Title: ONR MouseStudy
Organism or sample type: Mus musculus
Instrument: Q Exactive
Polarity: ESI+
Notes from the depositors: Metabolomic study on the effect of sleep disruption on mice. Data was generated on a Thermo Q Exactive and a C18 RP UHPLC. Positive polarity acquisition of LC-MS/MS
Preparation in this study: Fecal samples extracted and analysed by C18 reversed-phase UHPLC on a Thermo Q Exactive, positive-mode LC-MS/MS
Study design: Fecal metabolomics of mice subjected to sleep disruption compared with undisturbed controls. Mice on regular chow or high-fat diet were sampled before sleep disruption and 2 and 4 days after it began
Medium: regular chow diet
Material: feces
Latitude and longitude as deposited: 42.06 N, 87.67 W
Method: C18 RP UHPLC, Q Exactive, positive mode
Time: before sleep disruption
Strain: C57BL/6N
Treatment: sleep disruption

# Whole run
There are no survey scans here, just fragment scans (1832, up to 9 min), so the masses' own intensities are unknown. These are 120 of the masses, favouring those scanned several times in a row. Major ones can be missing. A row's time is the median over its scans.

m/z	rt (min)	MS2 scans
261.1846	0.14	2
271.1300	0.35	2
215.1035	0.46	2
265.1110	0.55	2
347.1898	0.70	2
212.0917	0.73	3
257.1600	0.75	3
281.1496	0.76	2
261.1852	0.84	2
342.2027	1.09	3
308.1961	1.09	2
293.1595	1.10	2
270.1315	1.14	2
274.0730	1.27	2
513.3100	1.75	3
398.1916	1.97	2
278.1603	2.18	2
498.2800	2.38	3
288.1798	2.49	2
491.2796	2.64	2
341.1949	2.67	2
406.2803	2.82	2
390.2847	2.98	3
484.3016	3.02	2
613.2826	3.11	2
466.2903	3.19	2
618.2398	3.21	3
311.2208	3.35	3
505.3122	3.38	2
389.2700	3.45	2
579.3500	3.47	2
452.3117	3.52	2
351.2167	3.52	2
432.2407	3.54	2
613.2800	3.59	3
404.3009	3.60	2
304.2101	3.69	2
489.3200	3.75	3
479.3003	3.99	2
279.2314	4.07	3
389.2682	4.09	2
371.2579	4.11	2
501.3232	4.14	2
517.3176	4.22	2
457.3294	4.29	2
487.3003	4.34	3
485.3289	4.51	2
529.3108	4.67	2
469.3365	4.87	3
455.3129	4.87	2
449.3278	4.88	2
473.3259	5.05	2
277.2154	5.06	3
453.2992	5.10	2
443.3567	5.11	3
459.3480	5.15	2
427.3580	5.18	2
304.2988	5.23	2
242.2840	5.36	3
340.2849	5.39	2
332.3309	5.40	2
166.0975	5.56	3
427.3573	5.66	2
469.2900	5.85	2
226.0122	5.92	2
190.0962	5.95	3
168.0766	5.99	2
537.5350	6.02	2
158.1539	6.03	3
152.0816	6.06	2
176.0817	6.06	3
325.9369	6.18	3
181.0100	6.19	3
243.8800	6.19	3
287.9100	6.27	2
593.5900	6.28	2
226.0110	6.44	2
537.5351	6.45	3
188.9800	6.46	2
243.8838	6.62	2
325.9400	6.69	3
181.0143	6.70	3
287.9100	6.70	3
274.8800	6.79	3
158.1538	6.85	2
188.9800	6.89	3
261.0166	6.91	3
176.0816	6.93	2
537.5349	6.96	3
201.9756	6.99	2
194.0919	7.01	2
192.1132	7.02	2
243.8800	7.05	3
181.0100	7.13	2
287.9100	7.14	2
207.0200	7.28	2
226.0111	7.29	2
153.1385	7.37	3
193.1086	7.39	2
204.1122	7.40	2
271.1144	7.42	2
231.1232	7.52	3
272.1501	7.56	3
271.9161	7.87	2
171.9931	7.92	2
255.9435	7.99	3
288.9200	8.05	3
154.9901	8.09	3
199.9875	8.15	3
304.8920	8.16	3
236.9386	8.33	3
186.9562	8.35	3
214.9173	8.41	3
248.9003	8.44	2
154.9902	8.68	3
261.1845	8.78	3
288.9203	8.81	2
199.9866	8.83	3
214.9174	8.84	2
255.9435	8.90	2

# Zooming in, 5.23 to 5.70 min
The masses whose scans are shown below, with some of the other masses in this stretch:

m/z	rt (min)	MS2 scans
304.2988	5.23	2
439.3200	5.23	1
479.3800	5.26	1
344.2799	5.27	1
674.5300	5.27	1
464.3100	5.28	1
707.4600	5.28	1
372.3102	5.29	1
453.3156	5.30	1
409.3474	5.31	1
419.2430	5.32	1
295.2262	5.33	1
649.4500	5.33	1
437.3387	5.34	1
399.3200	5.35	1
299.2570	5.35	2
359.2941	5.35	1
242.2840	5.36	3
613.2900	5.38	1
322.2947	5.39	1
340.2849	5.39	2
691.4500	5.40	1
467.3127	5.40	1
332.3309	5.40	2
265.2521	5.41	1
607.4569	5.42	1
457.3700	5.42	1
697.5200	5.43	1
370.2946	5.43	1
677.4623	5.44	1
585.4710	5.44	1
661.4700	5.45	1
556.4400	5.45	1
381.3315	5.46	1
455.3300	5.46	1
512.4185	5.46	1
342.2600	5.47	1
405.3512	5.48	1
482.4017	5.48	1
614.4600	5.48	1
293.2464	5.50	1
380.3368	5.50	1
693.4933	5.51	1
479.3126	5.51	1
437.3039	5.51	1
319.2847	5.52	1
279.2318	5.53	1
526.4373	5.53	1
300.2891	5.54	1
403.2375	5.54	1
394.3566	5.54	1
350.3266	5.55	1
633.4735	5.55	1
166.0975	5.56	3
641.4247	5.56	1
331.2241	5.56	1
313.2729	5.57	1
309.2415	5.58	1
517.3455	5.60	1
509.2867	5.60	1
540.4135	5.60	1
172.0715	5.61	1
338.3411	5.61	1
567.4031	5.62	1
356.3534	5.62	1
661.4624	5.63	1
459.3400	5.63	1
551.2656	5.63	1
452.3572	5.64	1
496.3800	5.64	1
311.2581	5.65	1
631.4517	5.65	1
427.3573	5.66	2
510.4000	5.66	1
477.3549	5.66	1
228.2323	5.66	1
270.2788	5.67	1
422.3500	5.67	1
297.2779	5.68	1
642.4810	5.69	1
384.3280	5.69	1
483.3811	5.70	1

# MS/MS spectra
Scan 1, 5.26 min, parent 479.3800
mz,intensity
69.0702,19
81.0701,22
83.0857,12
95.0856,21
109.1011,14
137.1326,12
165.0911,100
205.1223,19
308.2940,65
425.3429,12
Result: By mass alone: 137.1326 C10H17+, 109.1011 C8H13+, 95.0856 C7H11+, 83.0857 C6H11+, 81.0701 C6H9+, 69.0702 C5H9+.

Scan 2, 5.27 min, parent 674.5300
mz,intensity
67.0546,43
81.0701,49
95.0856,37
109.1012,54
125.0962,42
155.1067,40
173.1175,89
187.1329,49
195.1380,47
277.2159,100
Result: By mass alone: 109.1012 C8H13+, 95.0856 C7H11+, 81.0701 C6H9+, 67.0546 C5H7+. Tentative formulas, best first: C41H72NO6+ 0.09.

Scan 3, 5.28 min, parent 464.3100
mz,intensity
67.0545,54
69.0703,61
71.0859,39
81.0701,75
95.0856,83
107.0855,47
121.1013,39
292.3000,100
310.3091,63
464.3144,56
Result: Tentatively the lipid LPE O-18:2 (C23H46NO6P, [M+H]+). A better scan would help confirm this. Confidence 0.67.
Annotated peaks: m/z 67.0545 C5H7+; m/z 69.0703 C5H9+; m/z 71.0859 C5H11+; m/z 81.0701 C6H9+; m/z 95.0856 C7H11+; m/z 107.0855 C8H11+; m/z 292.3000 C20H38N+; m/z 310.3091 C20H40NO+; m/z 464.3144 C23H47NO6P+ precursor

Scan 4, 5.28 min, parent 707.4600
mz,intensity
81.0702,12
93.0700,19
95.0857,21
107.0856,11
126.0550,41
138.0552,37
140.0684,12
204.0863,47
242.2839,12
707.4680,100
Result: By mass alone: 107.0856 C8H11+, 95.0857 C7H11+, 93.0700 C7H9+, 81.0702 C6H9+.

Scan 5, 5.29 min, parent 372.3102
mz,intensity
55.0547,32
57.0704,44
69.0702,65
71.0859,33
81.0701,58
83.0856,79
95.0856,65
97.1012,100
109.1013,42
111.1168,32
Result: Likely formula C21H38O4 ([M+NH4]+, ion C21H42NO4+). Confidence 0.90. Class: Fatty Acyls.
Annotated peaks: m/z 55.0547 C4H7+; m/z 57.0704 C4H9+; m/z 69.0702 C5H9+; m/z 71.0859 C5H11+; m/z 81.0701 C6H9+; m/z 83.0856 C6H11+; m/z 95.0856 C7H11+; m/z 97.1012 C7H13+; m/z 109.1013 C8H13+; m/z 111.1168 C8H15+

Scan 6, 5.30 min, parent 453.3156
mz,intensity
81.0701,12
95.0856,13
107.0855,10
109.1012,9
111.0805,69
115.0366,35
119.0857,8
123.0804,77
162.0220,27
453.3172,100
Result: Best ion formula, uncertain: C24H46NaO6+. A better scan would help confirm this. Confidence 0.67.
Annotated peaks: m/z 81.0701 C6H9+; m/z 95.0856 C7H11+; m/z 107.0855 C8H11+; m/z 109.1012 C8H13+; m/z 111.0805 C7H11O+; m/z 115.0366 C3H8NaO3+; m/z 119.0857 C9H11+; m/z 123.0804 C8H11O+; m/z 453.3172 C24H46NaO6+ precursor

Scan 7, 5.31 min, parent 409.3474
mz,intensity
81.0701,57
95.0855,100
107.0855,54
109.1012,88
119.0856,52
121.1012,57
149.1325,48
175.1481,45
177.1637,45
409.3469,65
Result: Ion formula C29H45O+; adduct and structure open. A better scan would help confirm this. Confidence 0.96.
Annotated peaks: m/z 81.0701 C6H9+; m/z 95.0855 C7H11+; m/z 107.0855 C8H11+; m/z 109.1012 C8H13+; m/z 119.0856 C9H11+; m/z 149.1325 C11H17+; m/z 175.1481 C13H19+; m/z 177.1637 C13H21+; m/z 409.3469 C29H45O+ precursor

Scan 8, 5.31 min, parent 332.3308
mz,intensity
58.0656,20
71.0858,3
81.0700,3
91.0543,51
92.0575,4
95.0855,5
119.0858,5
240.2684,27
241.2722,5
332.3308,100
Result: Likely Benzyl-dimethyl-tetradecylammonium, CCCCCCCCCCCCCC[N+](C)(C)Cc1ccccc1 or a close isomer (C23H42N, [M]+). Confidence 0.80. Class: Benzene and substituted derivatives.
Annotated peaks: m/z 58.0656 C3H8N+; m/z 71.0858 C5H11+; m/z 81.0700 C6H9+; m/z 91.0543 C7H7+; m/z 95.0855 C7H11+; m/z 119.0858 C9H11+; m/z 240.2684 C16H34N+ (C7H8 lost); m/z 332.3308 C23H42N+ precursor

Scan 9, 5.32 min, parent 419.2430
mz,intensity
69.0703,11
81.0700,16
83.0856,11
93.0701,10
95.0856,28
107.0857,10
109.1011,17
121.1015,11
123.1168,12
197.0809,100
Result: Likely formula C24H34O6 ([M+H]+, ion C24H35O6+). Confidence 0.72.
Annotated peaks: m/z 69.0703 C5H9+; m/z 81.0700 C6H9+; m/z 83.0856 C6H11+; m/z 93.0701 C7H9+; m/z 95.0856 C7H11+; m/z 107.0857 C8H11+; m/z 109.1011 C8H13+; m/z 123.1168 C9H15+; m/z 197.0809 C10H13O4+

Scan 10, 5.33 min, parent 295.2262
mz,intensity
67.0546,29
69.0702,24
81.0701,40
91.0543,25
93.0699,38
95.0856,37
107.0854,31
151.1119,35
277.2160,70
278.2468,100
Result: Likely formula C18H30O3 ([M+H]+, ion C18H31O3+). Confidence 0.84.
Annotated peaks: m/z 67.0546 C5H7+; m/z 69.0702 C5H9+; m/z 81.0701 C6H9+; m/z 91.0543 C7H7+; m/z 93.0699 C7H9+; m/z 95.0856 C7H11+; m/z 107.0854 C8H11+; m/z 151.1119 C10H15O+; m/z 277.2160 C18H29O2+ (H2O lost)

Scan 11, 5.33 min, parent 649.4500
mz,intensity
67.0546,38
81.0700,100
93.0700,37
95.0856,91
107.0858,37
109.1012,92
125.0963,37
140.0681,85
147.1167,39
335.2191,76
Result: By mass alone: 147.1167 C11H15+, 109.1012 C8H13+, 107.0858 C8H11+, 95.0856 C7H11+, 93.0700 C7H9+, 81.0700 C6H9+, 67.0546 C5H7+.

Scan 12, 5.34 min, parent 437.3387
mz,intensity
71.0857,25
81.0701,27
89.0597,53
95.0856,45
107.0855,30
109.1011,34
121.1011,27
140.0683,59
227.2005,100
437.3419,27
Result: Best ion formula, uncertain: C30H45O2+. Confidence 0.66. Class: Prenol lipids.
Annotated peaks: m/z 71.0857 C5H11+; m/z 81.0701 C6H9+; m/z 95.0856 C7H11+; m/z 107.0855 C8H11+; m/z 109.1011 C8H13+; m/z 227.2005 C14H27O2+; m/z 437.3419 C30H45O2+ precursor

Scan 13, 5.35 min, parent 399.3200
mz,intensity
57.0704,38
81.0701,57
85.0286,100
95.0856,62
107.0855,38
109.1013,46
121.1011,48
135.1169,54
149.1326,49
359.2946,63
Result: By mass alone: 149.1326 C11H17+, 135.1169 C10H15+, 109.1013 C8H13+, 107.0855 C8H11+, 95.0856 C7H11+, 85.0286 C4H5O2+, 81.0701 C6H9+, 57.0704 C4H9+.

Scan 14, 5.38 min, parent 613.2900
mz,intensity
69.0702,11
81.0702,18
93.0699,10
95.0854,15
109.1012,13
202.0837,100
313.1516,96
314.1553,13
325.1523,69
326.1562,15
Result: By mass alone: 109.1012 C8H13+, 95.0854 C7H11+, 93.0699 C7H9+, 81.0702 C6H9+, 69.0702 C5H9+.

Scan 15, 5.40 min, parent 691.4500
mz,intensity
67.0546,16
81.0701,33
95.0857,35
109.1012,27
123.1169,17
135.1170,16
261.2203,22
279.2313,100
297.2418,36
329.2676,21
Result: By mass alone: 135.1170 C10H15+, 123.1169 C9H15+, 109.1012 C8H13+, 95.0857 C7H11+, 81.0701 C6H9+, 67.0546 C5H7+. Tentative formulas, best first: C43H64O5P+ 0.09.

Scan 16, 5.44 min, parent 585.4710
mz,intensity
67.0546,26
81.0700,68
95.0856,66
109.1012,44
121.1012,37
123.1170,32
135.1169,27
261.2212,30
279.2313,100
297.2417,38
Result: Best ion formula, uncertain: C34H65O7+.
Annotated peaks: m/z 67.0546 C5H7+; m/z 81.0700 C6H9+; m/z 95.0856 C7H11+; m/z 109.1012 C8H13+; m/z 123.1170 C9H15+; m/z 135.1169 C10H15+; m/z 261.2212 C18H29O+; m/z 279.2313 C18H31O2+; m/z 297.2417 C18H33O3+

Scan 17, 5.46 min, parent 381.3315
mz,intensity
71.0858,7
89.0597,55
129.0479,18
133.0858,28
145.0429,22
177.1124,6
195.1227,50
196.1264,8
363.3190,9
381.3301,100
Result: By mass alone: 89.0597 C4H9O2+, 71.0858 C5H11+.

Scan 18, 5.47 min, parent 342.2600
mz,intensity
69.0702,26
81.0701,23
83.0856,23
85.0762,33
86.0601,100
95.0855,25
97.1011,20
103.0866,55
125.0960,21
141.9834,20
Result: By mass alone: 103.0866 C4H11N2O+, 97.1011 C7H13+, 95.0855 C7H11+, 86.0601 C4H8NO+, 85.0762 C4H9N2+, 83.0856 C6H11+, 81.0701 C6H9+, 69.0702 C5H9+.

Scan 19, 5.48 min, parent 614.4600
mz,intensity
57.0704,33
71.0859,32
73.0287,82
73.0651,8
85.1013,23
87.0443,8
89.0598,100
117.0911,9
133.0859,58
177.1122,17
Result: By mass alone: 89.0598 C4H9O2+, 87.0443 C4H7O2+, 85.1013 C6H13+, 73.0287 C3H5O2+, 71.0859 C5H11+, 57.0704 C4H9+. Tentative formulas, best first: C34H64NO8+ 0.43.

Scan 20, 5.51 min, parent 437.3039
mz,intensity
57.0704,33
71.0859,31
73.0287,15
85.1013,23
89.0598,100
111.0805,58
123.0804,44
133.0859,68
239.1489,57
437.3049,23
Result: Best ion formula, uncertain: C29H41O3+. Confidence 0.69.
Annotated peaks: m/z 57.0704 C4H9+; m/z 71.0859 C5H11+; m/z 73.0287 C3H5O2+; m/z 85.1013 C6H13+; m/z 111.0805 C7H11O+; m/z 123.0804 C8H11O+; m/z 437.3049 C29H41O3+ precursor

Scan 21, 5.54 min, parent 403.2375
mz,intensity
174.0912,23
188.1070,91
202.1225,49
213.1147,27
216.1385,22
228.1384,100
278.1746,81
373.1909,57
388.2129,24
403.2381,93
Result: Not annotated.

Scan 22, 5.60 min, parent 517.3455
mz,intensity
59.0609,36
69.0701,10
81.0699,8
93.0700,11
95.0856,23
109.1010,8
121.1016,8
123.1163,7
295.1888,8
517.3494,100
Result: By mass alone: 123.1163 C9H15+, 109.1010 C8H13+, 95.0856 C7H11+, 93.0700 C7H9+, 81.0699 C6H9+, 69.0701 C5H9+, 59.0609 C2H7N2+.

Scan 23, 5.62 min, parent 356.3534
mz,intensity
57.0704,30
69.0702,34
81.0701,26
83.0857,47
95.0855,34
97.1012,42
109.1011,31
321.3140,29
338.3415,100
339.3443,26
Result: Likely formula C22H45NO2 ([M+H]+, ion C22H46NO2+). Confidence 0.87.
Annotated peaks: m/z 57.0704 C4H9+; m/z 69.0702 C5H9+; m/z 81.0701 C6H9+; m/z 83.0857 C6H11+; m/z 95.0855 C7H11+; m/z 97.1012 C7H13+; m/z 109.1011 C8H13+; m/z 321.3140 C22H41O+ (H2O + NH3 lost); m/z 338.3415 C22H44NO+ (H2O lost)

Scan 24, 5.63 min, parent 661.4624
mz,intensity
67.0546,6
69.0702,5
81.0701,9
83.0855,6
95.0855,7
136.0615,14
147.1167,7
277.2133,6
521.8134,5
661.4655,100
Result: Best ion formula, uncertain: C37H66NaO8+. Another ion of the same compound would help confirm this. Confidence 0.74.
Annotated peaks: m/z 67.0546 C5H7+; m/z 69.0702 C5H9+; m/z 81.0701 C6H9+; m/z 83.0855 C6H11+; m/z 95.0855 C7H11+; m/z 147.1167 C11H15+; m/z 277.2133 C16H30NaO2+; m/z 661.4655 C37H66NaO8+ precursor

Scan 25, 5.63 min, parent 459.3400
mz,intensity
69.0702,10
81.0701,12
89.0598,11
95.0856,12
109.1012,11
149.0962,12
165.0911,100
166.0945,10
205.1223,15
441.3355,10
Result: By mass alone: 109.1012 C8H13+, 95.0856 C7H11+, 89.0598 C4H9O2+, 81.0701 C6H9+, 69.0702 C5H9+. Tentative formulas, best first: C24H47N2O6+ 0.09.

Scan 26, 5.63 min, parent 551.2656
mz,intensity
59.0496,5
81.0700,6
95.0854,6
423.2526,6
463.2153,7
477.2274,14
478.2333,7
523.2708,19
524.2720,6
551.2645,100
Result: Precursor loses CO to 523.2708. By mass alone: 95.0854 C7H11+, 81.0700 C6H9+, 59.0496 C3H7O+. Tentative formulas, best first: C32H39O8+ 0.24.

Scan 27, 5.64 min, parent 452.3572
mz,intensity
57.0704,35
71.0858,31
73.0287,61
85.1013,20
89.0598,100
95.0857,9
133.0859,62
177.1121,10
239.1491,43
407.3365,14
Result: Likely formula C23H46O7 ([M+NH4]+, ion C23H50NO7+). Confidence 0.85. Class: Carboxylic acids and derivatives.
Annotated peaks: m/z 57.0704 C4H9+; m/z 71.0858 C5H11+; m/z 73.0287 C3H5O2+; m/z 85.1013 C6H13+; m/z 89.0598 C4H9O2+; m/z 95.0857 C7H11+; m/z 133.0859 C6H13O3+; m/z 177.1121 C8H17O4+; m/z 239.1491 C10H23O6+; m/z 407.3365 C22H47O6+ (CH3NO lost)
Structure candidates for C23H46O7 [M+NH4]+, most likely first: CCCCCCCCCCCCOCCOCCOCCOCCOCCOC=O (in silico), p=9%; C=CCCCCCCCCCOCCOCCOCCOCCOCCOCCO, p=7%; something else, p=84%

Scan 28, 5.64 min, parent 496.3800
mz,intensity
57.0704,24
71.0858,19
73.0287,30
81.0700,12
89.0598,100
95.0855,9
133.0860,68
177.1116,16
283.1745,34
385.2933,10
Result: Likely formula C25H50O8 ([M+NH4]+, ion C25H54NO8+). Confidence 0.89. Class: Carboxylic acids and derivatives.
Annotated peaks: m/z 57.0704 C4H9+; m/z 71.0858 C5H11+; m/z 73.0287 C3H5O2+; m/z 81.0700 C6H9+; m/z 89.0598 C4H9O2+; m/z 95.0855 C7H11+; m/z 133.0860 C6H13O3+; m/z 177.1116 C8H17O4+; m/z 283.1745 C12H27O7+; m/z 385.2933 C22H41O5+
Structure candidates for C25H50O8 [M+NH4]+, most likely first: CCCCCCCCCCCCOCCOCCOCCOCCOCCOCCOC=O (in silico), p=18%; something else, p=82%

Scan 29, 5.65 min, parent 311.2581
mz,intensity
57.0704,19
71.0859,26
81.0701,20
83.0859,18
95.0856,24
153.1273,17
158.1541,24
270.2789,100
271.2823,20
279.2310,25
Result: Ion formula C19H35O3+; adduct and structure open. Confidence 1.00.
Annotated peaks: m/z 57.0704 C4H9+; m/z 71.0859 C5H11+; m/z 81.0701 C6H9+; m/z 83.0859 C6H11+; m/z 95.0856 C7H11+; m/z 153.1273 C10H17O+; m/z 279.2310 C18H31O2+ (CH4O lost)

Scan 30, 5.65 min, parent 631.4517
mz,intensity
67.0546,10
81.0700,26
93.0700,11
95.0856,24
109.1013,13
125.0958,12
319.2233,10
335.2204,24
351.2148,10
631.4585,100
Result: Likely formula C36H64O7 ([M+Na]+, ion C36H64NaO7+). A better scan would help confirm this. Confidence 0.86.
Annotated peaks: m/z 67.0546 C5H7+; m/z 81.0700 C6H9+; m/z 93.0700 C7H9+; m/z 95.0856 C7H11+; m/z 109.1013 C8H13+; m/z 125.0958 C8H13O+; m/z 319.2233 C18H32NaO3+; m/z 631.4585 C36H64NaO7+ precursor

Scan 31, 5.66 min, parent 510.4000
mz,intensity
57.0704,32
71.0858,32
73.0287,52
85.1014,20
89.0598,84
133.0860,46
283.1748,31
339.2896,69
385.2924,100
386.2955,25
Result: Best ion formula, uncertain: C26H56NO8+. Confidence 0.58.
Annotated peaks: m/z 57.0704 C4H9+; m/z 71.0858 C5H11+; m/z 73.0287 C3H5O2+; m/z 85.1014 C6H13+; m/z 89.0598 C4H9O2+; m/z 133.0860 C6H13O3+; m/z 283.1748 C12H27O7+

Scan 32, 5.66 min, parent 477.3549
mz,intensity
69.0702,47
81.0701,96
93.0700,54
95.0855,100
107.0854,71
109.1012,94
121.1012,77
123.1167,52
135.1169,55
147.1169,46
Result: Best ion formula, uncertain: C29H49O5+. Another ion of the same compound would help confirm this. Confidence 0.73.
Annotated peaks: m/z 69.0702 C5H9+; m/z 81.0701 C6H9+; m/z 93.0700 C7H9+; m/z 95.0855 C7H11+; m/z 107.0854 C8H11+; m/z 109.1012 C8H13+; m/z 123.1167 C9H15+; m/z 135.1169 C10H15+; m/z 147.1169 C11H15+

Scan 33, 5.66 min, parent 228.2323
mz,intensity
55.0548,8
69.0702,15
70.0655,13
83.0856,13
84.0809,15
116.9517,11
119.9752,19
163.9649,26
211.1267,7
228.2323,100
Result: Best ion formula, uncertain: C14H30NO+. A better scan would help confirm this.

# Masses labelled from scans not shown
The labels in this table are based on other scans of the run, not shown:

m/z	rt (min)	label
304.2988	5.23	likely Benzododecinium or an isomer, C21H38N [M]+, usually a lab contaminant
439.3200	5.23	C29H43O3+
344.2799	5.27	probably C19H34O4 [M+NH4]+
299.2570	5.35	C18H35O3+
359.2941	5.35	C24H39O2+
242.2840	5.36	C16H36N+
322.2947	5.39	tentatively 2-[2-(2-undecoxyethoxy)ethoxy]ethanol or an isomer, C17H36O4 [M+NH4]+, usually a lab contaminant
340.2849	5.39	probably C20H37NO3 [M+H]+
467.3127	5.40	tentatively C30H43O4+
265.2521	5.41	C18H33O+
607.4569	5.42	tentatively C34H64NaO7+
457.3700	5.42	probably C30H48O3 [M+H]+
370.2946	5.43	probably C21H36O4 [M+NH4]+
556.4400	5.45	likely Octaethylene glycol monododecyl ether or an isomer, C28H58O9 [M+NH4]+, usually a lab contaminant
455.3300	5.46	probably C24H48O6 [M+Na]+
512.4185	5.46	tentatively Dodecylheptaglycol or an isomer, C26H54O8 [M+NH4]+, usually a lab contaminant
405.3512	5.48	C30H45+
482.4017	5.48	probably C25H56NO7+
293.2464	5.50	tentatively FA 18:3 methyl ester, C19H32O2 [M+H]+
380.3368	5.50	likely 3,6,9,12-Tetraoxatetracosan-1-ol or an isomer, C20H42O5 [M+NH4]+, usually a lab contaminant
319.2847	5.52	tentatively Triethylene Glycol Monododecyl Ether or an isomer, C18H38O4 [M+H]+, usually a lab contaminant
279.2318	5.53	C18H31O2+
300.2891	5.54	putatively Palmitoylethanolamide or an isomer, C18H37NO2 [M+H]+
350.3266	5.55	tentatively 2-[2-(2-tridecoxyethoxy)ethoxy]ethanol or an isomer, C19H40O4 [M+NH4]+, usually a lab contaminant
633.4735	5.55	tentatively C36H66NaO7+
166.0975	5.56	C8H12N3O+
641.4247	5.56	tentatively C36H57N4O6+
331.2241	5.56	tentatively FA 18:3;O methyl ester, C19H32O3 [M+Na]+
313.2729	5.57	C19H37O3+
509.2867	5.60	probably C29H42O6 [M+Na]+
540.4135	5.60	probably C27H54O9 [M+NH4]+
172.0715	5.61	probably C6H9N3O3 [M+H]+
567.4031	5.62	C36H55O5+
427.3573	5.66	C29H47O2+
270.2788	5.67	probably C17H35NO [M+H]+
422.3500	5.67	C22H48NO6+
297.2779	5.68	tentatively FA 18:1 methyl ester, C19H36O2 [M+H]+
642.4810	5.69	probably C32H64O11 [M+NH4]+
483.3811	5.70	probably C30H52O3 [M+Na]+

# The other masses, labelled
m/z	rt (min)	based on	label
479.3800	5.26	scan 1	unlabelled
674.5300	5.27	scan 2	unlabelled
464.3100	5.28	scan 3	tentatively LPE O-18:2, C23H46NO6P [M+H]+
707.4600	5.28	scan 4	unlabelled
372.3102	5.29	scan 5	probably C21H38O4 [M+NH4]+
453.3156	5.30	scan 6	tentatively C24H46NaO6+
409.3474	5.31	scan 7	probably C29H45O+
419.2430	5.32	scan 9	probably C24H34O6 [M+H]+
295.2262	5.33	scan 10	probably C18H30O3 [M+H]+
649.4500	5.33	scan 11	unlabelled
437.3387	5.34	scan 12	tentatively C30H45O2+
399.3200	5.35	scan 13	unlabelled
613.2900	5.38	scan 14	unlabelled
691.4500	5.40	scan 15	unlabelled
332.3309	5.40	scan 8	likely Benzyl-dimethyl-tetradecylammonium or an isomer, C23H42N [M]+, usually a lab contaminant
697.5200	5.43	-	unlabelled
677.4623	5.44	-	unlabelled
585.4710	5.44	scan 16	tentatively C34H65O7+
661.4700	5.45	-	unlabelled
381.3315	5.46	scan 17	unlabelled
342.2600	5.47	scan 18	unlabelled
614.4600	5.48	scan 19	unlabelled
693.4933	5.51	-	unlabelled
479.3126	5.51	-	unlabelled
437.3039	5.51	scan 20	tentatively C29H41O3+
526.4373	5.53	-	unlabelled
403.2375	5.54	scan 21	unlabelled
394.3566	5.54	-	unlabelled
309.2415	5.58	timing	probably [M+H]+ of the molecule that gives 331.2241 (tentatively FA 18:3;O methyl ester)
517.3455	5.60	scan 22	unlabelled
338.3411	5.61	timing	probably [M+H-H2O]+ of the molecule that gives 356.3534 (C22H45NO2)
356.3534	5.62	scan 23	probably C22H45NO2 [M+H]+
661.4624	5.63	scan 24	tentatively C37H66NaO8+
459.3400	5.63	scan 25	unlabelled
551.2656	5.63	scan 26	unlabelled
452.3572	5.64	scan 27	probably C23H46O7 [M+NH4]+
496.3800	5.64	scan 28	probably C25H50O8 [M+NH4]+
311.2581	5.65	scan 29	C19H35O3+
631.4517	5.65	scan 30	probably C36H64O7 [M+Na]+
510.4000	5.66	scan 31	tentatively C26H56NO8+
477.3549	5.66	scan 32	tentatively C29H49O5+
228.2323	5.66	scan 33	tentatively C14H30NO+
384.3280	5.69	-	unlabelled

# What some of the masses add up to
- At 5.56 min, 2 masses probably come from one molecule, tentatively FA 18:3;O methyl ester (C19H32O3): 331.2241 [M+Na]+ and 309.2415 [M+H]+.
- At 5.62 min, 2 masses probably come from one molecule, C22H45NO2: 356.3534 [M+H]+ and 338.3411 [M+H-H2O]+.